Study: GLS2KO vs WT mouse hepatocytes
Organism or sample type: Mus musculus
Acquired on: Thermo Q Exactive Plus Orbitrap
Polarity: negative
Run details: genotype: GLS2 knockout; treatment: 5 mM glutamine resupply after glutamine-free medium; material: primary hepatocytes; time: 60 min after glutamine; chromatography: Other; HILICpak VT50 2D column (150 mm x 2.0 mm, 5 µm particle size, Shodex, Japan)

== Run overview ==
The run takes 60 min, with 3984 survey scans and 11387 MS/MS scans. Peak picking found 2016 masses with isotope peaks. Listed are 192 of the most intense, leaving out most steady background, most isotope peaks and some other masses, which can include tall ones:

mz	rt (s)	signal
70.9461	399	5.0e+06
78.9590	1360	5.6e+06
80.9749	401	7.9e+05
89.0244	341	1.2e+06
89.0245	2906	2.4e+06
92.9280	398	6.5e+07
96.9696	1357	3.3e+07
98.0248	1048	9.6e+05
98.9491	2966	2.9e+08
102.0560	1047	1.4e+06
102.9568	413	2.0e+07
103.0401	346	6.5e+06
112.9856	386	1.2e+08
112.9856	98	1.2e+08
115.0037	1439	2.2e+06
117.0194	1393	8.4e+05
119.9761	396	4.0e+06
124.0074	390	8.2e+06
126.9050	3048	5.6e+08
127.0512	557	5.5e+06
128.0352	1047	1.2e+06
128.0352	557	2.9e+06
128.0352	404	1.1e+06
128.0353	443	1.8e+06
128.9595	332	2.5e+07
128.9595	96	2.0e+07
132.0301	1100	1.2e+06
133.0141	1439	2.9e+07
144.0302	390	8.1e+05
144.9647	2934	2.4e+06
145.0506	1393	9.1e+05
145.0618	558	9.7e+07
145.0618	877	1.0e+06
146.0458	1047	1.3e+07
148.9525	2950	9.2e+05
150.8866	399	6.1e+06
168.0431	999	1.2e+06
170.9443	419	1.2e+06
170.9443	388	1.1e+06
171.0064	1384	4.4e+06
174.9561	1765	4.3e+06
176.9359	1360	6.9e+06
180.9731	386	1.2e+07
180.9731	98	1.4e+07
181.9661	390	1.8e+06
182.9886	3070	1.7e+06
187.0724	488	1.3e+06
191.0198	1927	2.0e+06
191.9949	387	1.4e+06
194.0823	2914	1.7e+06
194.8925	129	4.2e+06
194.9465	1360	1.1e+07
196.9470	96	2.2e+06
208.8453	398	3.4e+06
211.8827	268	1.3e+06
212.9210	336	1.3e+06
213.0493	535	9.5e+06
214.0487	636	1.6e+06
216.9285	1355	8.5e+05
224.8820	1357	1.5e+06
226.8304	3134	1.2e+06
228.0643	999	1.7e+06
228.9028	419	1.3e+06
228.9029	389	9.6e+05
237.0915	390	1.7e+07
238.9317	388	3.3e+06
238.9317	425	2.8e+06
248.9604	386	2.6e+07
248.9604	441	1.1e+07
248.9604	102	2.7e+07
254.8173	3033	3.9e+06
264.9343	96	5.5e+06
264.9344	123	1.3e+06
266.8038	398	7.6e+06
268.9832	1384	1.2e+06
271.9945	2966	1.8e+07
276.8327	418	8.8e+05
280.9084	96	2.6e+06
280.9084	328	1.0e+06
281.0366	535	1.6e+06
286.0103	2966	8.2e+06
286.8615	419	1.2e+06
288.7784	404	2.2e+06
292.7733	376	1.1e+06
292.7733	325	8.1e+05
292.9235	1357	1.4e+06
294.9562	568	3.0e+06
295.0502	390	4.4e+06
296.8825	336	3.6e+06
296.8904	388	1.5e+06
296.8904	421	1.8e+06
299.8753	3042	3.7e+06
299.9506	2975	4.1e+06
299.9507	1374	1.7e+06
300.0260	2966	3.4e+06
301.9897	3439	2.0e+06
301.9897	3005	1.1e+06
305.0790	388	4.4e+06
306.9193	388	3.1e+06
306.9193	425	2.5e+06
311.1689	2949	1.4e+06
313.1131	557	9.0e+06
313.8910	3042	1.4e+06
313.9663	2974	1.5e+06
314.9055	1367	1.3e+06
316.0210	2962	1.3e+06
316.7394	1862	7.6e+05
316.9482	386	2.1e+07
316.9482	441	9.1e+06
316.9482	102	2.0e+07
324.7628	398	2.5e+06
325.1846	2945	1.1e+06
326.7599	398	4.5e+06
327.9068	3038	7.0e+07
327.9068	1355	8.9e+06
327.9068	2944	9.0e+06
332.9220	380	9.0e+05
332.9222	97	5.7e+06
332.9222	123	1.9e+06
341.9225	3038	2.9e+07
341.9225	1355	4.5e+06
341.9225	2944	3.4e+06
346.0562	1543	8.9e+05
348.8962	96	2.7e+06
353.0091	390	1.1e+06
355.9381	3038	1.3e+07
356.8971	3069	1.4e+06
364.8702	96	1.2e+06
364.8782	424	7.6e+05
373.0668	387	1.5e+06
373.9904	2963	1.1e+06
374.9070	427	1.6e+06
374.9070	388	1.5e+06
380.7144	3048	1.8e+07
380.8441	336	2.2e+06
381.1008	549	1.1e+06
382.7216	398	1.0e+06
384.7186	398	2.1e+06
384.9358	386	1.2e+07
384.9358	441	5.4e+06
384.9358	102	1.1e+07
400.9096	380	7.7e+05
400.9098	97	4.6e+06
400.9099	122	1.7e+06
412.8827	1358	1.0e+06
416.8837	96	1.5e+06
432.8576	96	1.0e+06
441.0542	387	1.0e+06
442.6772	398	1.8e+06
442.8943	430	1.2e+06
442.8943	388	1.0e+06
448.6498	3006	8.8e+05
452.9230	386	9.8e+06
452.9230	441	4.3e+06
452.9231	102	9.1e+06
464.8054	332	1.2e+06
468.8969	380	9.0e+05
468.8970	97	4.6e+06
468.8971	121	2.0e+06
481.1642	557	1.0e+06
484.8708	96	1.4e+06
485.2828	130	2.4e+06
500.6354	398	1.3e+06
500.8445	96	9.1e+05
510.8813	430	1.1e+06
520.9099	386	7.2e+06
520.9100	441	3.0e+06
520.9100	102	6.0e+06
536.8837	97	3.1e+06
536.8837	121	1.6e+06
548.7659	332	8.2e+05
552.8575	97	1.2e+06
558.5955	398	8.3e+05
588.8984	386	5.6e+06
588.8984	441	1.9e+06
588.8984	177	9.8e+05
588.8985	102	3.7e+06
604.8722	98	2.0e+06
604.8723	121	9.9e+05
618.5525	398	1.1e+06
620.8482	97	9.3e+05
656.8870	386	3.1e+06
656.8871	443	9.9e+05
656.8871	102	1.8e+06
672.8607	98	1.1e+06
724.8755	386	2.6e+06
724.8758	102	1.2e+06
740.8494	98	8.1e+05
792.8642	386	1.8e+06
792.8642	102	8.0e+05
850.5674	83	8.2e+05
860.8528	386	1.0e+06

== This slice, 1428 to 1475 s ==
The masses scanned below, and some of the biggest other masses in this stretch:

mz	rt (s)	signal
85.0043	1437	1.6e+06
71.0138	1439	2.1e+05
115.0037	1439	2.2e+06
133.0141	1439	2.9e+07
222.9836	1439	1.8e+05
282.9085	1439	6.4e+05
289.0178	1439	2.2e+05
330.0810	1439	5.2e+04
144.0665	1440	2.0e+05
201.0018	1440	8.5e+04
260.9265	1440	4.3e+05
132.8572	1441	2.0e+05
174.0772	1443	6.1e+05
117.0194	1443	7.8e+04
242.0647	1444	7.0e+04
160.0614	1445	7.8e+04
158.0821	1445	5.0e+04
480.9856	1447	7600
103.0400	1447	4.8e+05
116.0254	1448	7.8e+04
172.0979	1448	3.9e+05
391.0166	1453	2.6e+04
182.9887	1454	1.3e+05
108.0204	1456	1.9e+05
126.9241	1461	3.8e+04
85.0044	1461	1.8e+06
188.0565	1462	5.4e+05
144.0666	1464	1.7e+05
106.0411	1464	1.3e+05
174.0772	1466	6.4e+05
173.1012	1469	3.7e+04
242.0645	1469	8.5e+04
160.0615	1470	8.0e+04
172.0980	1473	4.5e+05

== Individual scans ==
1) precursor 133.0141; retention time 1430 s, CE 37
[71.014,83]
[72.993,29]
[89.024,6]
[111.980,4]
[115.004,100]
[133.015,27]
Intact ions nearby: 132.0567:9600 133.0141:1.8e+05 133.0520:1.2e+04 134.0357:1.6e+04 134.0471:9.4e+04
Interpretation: Ion formula C4H5O5-; adduct and structure open. Estimated probability 1.00. Likely class: Hydroxy acids and derivatives.
Peak formulas, by exact mass:
71.014 = C3H3O2- (loss of CH2O3)
72.993 = C2HO3- (loss of C2H4O2)
89.024 = C3H5O3- (loss of CO2)
115.004 = C4H3O4- (loss of H2O)
133.015 = precursor

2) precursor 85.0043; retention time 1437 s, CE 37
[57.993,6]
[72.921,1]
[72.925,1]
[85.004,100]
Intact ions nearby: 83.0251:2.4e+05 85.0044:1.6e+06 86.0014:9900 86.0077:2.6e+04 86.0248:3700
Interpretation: C2HN2O2-; most likely C2H2N2O2 as [M-H]-. No structure assigned. Estimated probability 0.91.
Ranked candidates for C2H2N2O2 [M-H]-:
1-cyano-N-hydroxyformamide, N#CC(=O)NO (28%)
something else (72%)
Peak formulas, by exact mass:
57.993 = CNO2- (loss of HCN)
85.004 = precursor

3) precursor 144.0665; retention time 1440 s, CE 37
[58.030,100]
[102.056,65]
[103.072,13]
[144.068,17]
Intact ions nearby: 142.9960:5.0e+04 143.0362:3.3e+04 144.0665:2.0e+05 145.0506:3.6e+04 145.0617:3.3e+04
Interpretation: C6H10NO3-; most likely C6H11NO3 as [M-H]-. No structure assigned. Estimated probability 0.97.
Ranked candidates for C6H11NO3 [M-H]-:
4-acetamidobutanoate, CC(=O)NCCCC(=O)O (41%)
2-acetamidobutanoic acid, CCC(NC(C)=O)C(=O)O (18%)
something else (41%)
Peak formulas, by exact mass:
58.030 = C2H4NO- (loss of C4H6O2)
102.056 = C4H8NO2- (loss of C2H2O)
144.068 = precursor

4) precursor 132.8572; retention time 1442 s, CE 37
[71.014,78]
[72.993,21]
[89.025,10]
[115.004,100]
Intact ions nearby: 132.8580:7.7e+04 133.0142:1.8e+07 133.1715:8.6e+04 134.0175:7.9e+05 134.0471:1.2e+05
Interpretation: No annotation. The spectrum may be mixed.

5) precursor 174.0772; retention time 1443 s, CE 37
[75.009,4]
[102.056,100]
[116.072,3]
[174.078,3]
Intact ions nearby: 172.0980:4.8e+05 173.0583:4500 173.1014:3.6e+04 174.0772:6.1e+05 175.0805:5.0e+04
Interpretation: C7H12NO4-; most likely C7H13NO4 as [M-H]-. No structure assigned. Estimated probability 0.98. Likely class: Carboxylic acids and derivatives.
Peak formulas, by exact mass:
75.009 = C2H3O3- (loss of C5H9NO)
102.056 = C4H8NO2- (loss of C3H4O2)
174.078 = precursor

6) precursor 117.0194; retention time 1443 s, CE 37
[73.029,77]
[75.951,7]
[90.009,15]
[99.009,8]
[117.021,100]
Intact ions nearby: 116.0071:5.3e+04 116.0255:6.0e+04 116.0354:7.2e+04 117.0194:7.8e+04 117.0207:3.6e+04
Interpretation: Ion formula C4H5O4-; adduct and structure open. Estimated probability 1.00.
Peak formulas, by exact mass:
73.029 = C3H5O2- (loss of CO2)
99.009 = C4H3O3- (loss of H2O)
117.021 = precursor

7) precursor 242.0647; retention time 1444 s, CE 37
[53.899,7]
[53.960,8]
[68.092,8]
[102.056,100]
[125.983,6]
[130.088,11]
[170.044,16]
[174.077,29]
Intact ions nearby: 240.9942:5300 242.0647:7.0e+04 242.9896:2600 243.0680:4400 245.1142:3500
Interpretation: C8H13NNaO6-; most likely C7H13NO4 as [M-H+HCOONa]-. No structure assigned. Estimated probability 0.92. Likely class: Carboxylic acids and derivatives. Another ion of the same compound would help confirm this.
Peak formulas, by exact mass:
102.056 = C4H8NO2-
125.983 = C4NO4-
130.088 = C6H12NO2-
170.044 = C5H9NNaO4- (loss of C3H4O2)
174.077 = C7H12NO4- (loss of CHNaO2)

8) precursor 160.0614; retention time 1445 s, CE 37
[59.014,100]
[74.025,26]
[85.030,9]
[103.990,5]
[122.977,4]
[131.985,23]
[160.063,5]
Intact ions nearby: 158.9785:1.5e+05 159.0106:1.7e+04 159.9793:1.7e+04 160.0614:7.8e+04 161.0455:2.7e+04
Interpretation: Ion formula C6H10NO4-; adduct and structure open. Estimated probability 0.99.
Peak formulas, by exact mass:
59.014 = C2H3O2-
74.025 = C2H4NO2- (loss of C4H6O2)
85.030 = C4H5O2- (loss of C2H5NO2)
160.063 = precursor

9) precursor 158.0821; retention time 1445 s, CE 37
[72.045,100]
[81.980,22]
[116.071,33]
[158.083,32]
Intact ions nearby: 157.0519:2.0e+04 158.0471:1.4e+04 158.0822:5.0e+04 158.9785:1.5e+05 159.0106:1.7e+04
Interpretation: C7H12NO3-; most likely C7H13NO3 as [M-H]-. No structure assigned. Estimated probability 0.99.
Peak formulas, by exact mass:
72.045 = C3H6NO- (loss of C4H6O2)
116.071 = C5H10NO2- (loss of C2H2O)
158.083 = precursor

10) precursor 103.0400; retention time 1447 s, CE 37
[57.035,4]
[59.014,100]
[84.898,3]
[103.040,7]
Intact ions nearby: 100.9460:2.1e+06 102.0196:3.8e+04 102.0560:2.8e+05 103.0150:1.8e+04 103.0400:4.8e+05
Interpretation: Ion formula C4H7O3-; adduct and structure open. Estimated probability 1.00.
Peak formulas, by exact mass:
57.035 = C3H5O- (loss of CH2O2)
59.014 = C2H3O2- (loss of C2H4O)
103.040 = precursor

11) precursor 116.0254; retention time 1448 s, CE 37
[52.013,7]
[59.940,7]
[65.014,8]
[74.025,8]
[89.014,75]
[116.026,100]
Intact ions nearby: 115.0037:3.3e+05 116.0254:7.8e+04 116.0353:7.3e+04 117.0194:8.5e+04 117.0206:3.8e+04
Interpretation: C6H2N3-; most likely C6H3N3 as [M-H]-. No structure assigned. Estimated probability 0.97.
Ranked candidates for C6H3N3 [M-H]-:
prop-1-ene-1,1,3-tricarbonitrile, N#CCC=C(C#N)C#N (10%)
1H-pyrrole-3,4-dicarbonitrile, N#Cc1c[nH]cc1C#N (4%)
1H-pyrrole-2,3-dicarbonitrile, N#Cc1cc[nH]c1C#N (3%)
something else (83%)

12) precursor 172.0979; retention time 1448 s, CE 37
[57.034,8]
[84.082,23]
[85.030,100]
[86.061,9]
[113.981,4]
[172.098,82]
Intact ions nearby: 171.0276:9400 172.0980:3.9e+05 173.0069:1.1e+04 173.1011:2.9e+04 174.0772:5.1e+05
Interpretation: C8H14NO3-; most likely C8H15NO3 as [M-H]-. No structure assigned. Estimated probability 0.99.
Ranked candidates for C8H15NO3 [M-H]-:
CC(C)(C(=O)O)N1CCOCC1 (33%)
something else (67%)
Peak formulas, by exact mass:
57.034 = C3H5O-
84.082 = C5H10N- (loss of C3H4O3)
85.030 = C4H5O2- (loss of C4H9NO)
86.061 = C4H8NO- (loss of C4H6O2)
172.098 = precursor

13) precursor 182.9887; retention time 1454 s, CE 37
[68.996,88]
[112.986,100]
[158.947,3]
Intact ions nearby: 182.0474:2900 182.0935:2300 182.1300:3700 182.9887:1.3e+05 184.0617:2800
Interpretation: Ion formula C3HF6O2-; adduct and structure open. Estimated probability 0.97.
Peak formulas, by exact mass:
68.996 = CF3-
112.986 = C2F3O2- (loss of CHF3)

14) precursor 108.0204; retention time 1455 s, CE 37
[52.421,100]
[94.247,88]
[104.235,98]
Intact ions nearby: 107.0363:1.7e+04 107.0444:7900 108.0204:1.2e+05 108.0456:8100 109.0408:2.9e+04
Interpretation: Ion formula C4H2N3O-; adduct and structure open. This scan alone may not settle the call. Much of the strong signal is not assigned to this ion.

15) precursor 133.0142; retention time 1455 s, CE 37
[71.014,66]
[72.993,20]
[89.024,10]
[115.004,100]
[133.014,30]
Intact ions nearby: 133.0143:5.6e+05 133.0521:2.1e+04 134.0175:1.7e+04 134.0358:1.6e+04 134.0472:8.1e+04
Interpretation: Ion formula C4H5O5-; adduct and structure open. Estimated probability 1.00. Likely class: Hydroxy acids and derivatives.
Peak formulas, by exact mass:
71.014 = C3H3O2- (loss of CH2O3)
72.993 = C2HO3- (loss of C2H4O2)
89.024 = C3H5O3- (loss of CO2)
115.004 = C4H3O4- (loss of H2O)
133.014 = precursor

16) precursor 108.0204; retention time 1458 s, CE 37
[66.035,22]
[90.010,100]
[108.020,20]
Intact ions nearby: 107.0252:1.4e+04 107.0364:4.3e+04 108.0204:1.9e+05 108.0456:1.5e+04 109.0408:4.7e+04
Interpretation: C4H2N3O-; most likely C4H3N3O as [M-H]-. No structure assigned. Estimated probability 0.98.
Ranked candidates for C4H3N3O [M-H]-:
2-[amino(hydroxy)methylidene]propanedinitrile, N#CC(C#N)=C(N)O (20%)
N#CCC(C#N)=NO (in silico) (11%)
2-[(hydroxyamino)methylidene]propanedinitrile, N#CC(C#N)=CNO (7%)
something else (62%)
Peak formulas, by exact mass:
90.010 = C4N3- (loss of H2O)
108.020 = precursor

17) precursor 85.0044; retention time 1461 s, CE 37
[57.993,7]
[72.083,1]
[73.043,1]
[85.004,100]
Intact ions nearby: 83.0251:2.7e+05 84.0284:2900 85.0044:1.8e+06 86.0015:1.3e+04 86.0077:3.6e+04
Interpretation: C2HN2O2-; most likely C2H2N2O2 as [M-H]-. No structure assigned. Estimated probability 0.99.
Ranked candidates for C2H2N2O2 [M-H]-:
1-cyano-N-hydroxyformamide, N#CC(=O)NO (10%)
1,2,4-oxadiazol-3-one, O=c1nco[nH]1 (9%)
1,2,5-oxadiazol-3-one, Oc1cnon1 (in silico) (3%)
something else (78%)
Peak formulas, by exact mass:
57.993 = CNO2- (loss of HCN)
85.004 = precursor

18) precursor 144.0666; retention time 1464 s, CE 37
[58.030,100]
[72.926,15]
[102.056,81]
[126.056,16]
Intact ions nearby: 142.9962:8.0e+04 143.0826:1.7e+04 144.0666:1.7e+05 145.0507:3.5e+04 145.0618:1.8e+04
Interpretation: C6H10NO3-; most likely C6H11NO3 as [M-H]-. No structure assigned. Estimated probability 0.97.
Ranked candidates for C6H11NO3 [M-H]-:
4-acetamidobutanoate, CC(=O)NCCCC(=O)O (11%)
2-acetamidobutanoic acid, CCC(NC(C)=O)C(=O)O (6%)
something else (83%)
Peak formulas, by exact mass:
58.030 = C2H4NO- (loss of C4H6O2)
102.056 = C4H8NO2- (loss of C2H2O)
126.056 = C6H8NO2- (loss of H2O)

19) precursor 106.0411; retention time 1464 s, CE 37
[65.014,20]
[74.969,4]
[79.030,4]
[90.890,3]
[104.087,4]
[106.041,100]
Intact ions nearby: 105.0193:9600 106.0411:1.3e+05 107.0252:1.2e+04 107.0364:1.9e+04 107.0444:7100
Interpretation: Ion formula C5H4N3-; adduct and structure open. Estimated probability 0.99.
Peak formulas, by exact mass:
65.014 = C3HN2- (loss of C2H3N)
79.030 = C4H3N2- (loss of HCN)
106.041 = precursor

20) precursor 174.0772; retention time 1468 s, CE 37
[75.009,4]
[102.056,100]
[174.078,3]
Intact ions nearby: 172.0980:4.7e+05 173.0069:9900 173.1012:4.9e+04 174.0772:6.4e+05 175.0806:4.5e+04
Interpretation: C7H12NO4-; most likely C7H13NO4 as [M-H]-. No structure assigned. Estimated probability 0.98. Likely class: Carboxylic acids and derivatives.
Peak formulas, by exact mass:
75.009 = C2H3O3- (loss of C5H9NO)
102.056 = C4H8NO2- (loss of C3H4O2)
174.078 = precursor

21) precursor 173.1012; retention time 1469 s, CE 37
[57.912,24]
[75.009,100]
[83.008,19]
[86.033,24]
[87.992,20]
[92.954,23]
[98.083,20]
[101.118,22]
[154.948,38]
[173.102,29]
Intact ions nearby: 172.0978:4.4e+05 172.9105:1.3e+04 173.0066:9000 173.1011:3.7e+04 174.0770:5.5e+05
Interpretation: Ion formula C8H14NO3-; adduct and structure open. What was isolated is the M+1 isotope of that ion.

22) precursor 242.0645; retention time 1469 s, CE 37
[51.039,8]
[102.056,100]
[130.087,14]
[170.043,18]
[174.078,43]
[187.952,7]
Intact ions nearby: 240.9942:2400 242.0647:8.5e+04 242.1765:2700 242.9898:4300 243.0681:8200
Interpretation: C8H13NNaO6-; most likely C7H13NO4 as [M-H+HCOONa]-. No structure assigned. Estimated probability 0.92. Likely class: Carboxylic acids and derivatives. Another ion of the same compound would help confirm this.
Peak formulas, by exact mass:
102.056 = C4H8NO2-
130.087 = C6H12NO2-
170.043 = C5H9NNaO4- (loss of C3H4O2)
174.078 = C7H12NO4- (loss of CHNaO2)

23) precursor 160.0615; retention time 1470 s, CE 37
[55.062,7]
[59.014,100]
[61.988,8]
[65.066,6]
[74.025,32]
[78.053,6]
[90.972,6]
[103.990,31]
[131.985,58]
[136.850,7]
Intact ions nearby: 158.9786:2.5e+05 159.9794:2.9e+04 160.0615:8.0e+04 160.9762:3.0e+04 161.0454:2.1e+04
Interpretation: Ion formula C6H10NO4-; adduct and structure open. Estimated probability 0.99.
Peak formulas, by exact mass:
59.014 = C2H3O2-
74.025 = C2H4NO2- (loss of C4H6O2)

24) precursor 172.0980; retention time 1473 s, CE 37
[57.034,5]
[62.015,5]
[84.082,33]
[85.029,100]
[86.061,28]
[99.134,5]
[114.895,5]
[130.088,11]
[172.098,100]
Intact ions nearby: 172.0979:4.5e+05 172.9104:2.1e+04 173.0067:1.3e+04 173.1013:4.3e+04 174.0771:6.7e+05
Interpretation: Ion formula C8H14NO3-; adduct and structure open. Estimated probability 1.00.
Peak formulas, by exact mass:
57.034 = C3H5O-
84.082 = C5H10N- (loss of C3H4O3)
85.029 = C4H5O2- (loss of C4H9NO)
86.061 = C4H8NO- (loss of C4H6O2)
130.088 = C6H12NO2- (loss of C2H2O)
172.098 = precursor

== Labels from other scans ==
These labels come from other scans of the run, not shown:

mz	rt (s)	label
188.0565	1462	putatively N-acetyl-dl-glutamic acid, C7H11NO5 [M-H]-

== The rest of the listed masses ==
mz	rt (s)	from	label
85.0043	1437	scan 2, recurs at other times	probably C2H2N2O2 [M-H]- (perhaps background, or a peak's tail)
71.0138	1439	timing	probably an in-source fragment of the molecule that gives 133.0141 (C4H6O5)
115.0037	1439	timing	probably [M-H-H2O]- of the molecule that gives 133.0141 (C4H6O5)
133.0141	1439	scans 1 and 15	C4H5O5-, which with 201.0018, 115.0037, 289.0178 and 71.0138 fits [M-H]- of C4H6O5
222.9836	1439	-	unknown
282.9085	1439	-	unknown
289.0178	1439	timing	probably [2M+Na-2H]- of the molecule that gives 133.0141 (C4H6O5)
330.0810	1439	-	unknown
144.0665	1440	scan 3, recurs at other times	probably C6H11NO3 [M-H]- (perhaps background, or a peak's tail)
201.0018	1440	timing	probably [M-H+HCOONa]- of the molecule that gives 133.0141 (C4H6O5)
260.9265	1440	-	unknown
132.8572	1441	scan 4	unknown
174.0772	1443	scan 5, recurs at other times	probably C7H13NO4 [M-H]- (perhaps background, or a peak's tail)
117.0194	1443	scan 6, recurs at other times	C4H5O4- (perhaps background, or a peak's tail)
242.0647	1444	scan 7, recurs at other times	probably C7H13NO4 [M-H+HCOONa]- (perhaps background, or a peak's tail)
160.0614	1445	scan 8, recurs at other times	C6H10NO4- (perhaps background, or a peak's tail)
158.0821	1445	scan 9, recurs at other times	probably C7H13NO3 [M-H]- (perhaps background, or a peak's tail)
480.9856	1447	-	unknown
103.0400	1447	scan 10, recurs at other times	C4H7O3- (perhaps background, or a peak's tail)
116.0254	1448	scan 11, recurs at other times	probably C6H3N3 [M-H]- (perhaps background, or a peak's tail)
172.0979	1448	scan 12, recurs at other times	probably C8H15NO3 [M-H]- (perhaps background, or a peak's tail)
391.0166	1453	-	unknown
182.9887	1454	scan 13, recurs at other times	C3HF6O2- (perhaps background, or a peak's tail)
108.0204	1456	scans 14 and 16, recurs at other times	probably C4H3N3O [M-H]- (perhaps background, or a peak's tail)
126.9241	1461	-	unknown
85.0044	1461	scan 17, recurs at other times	probably C2H2N2O2 [M-H]- (perhaps background, or a peak's tail)
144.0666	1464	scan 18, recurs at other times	probably C6H11NO3 [M-H]- (perhaps background, or a peak's tail)
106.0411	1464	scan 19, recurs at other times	C5H4N3- (perhaps background, or a peak's tail)
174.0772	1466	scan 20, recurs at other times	probably C7H13NO4 [M-H]- (perhaps background, or a peak's tail)
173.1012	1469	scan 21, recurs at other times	perhaps an isotope peak of C8H14NO3- (perhaps background, or a peak's tail)
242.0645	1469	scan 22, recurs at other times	probably C7H13NO4 [M-H+HCOONa]- (perhaps background, or a peak's tail)
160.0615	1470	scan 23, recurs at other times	C6H10NO4- (perhaps background, or a peak's tail)
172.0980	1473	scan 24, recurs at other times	C8H14NO3- (perhaps background, or a peak's tail)

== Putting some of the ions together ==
- At 1439 s, 5 masses probably come from one molecule, C4H6O5: 133.0141 [M-H]-, 201.0018 [M-H+HCOONa]-, 115.0037 [M-H-H2O]-, 289.0178 [2M+Na-2H]- and 71.0138 fragment.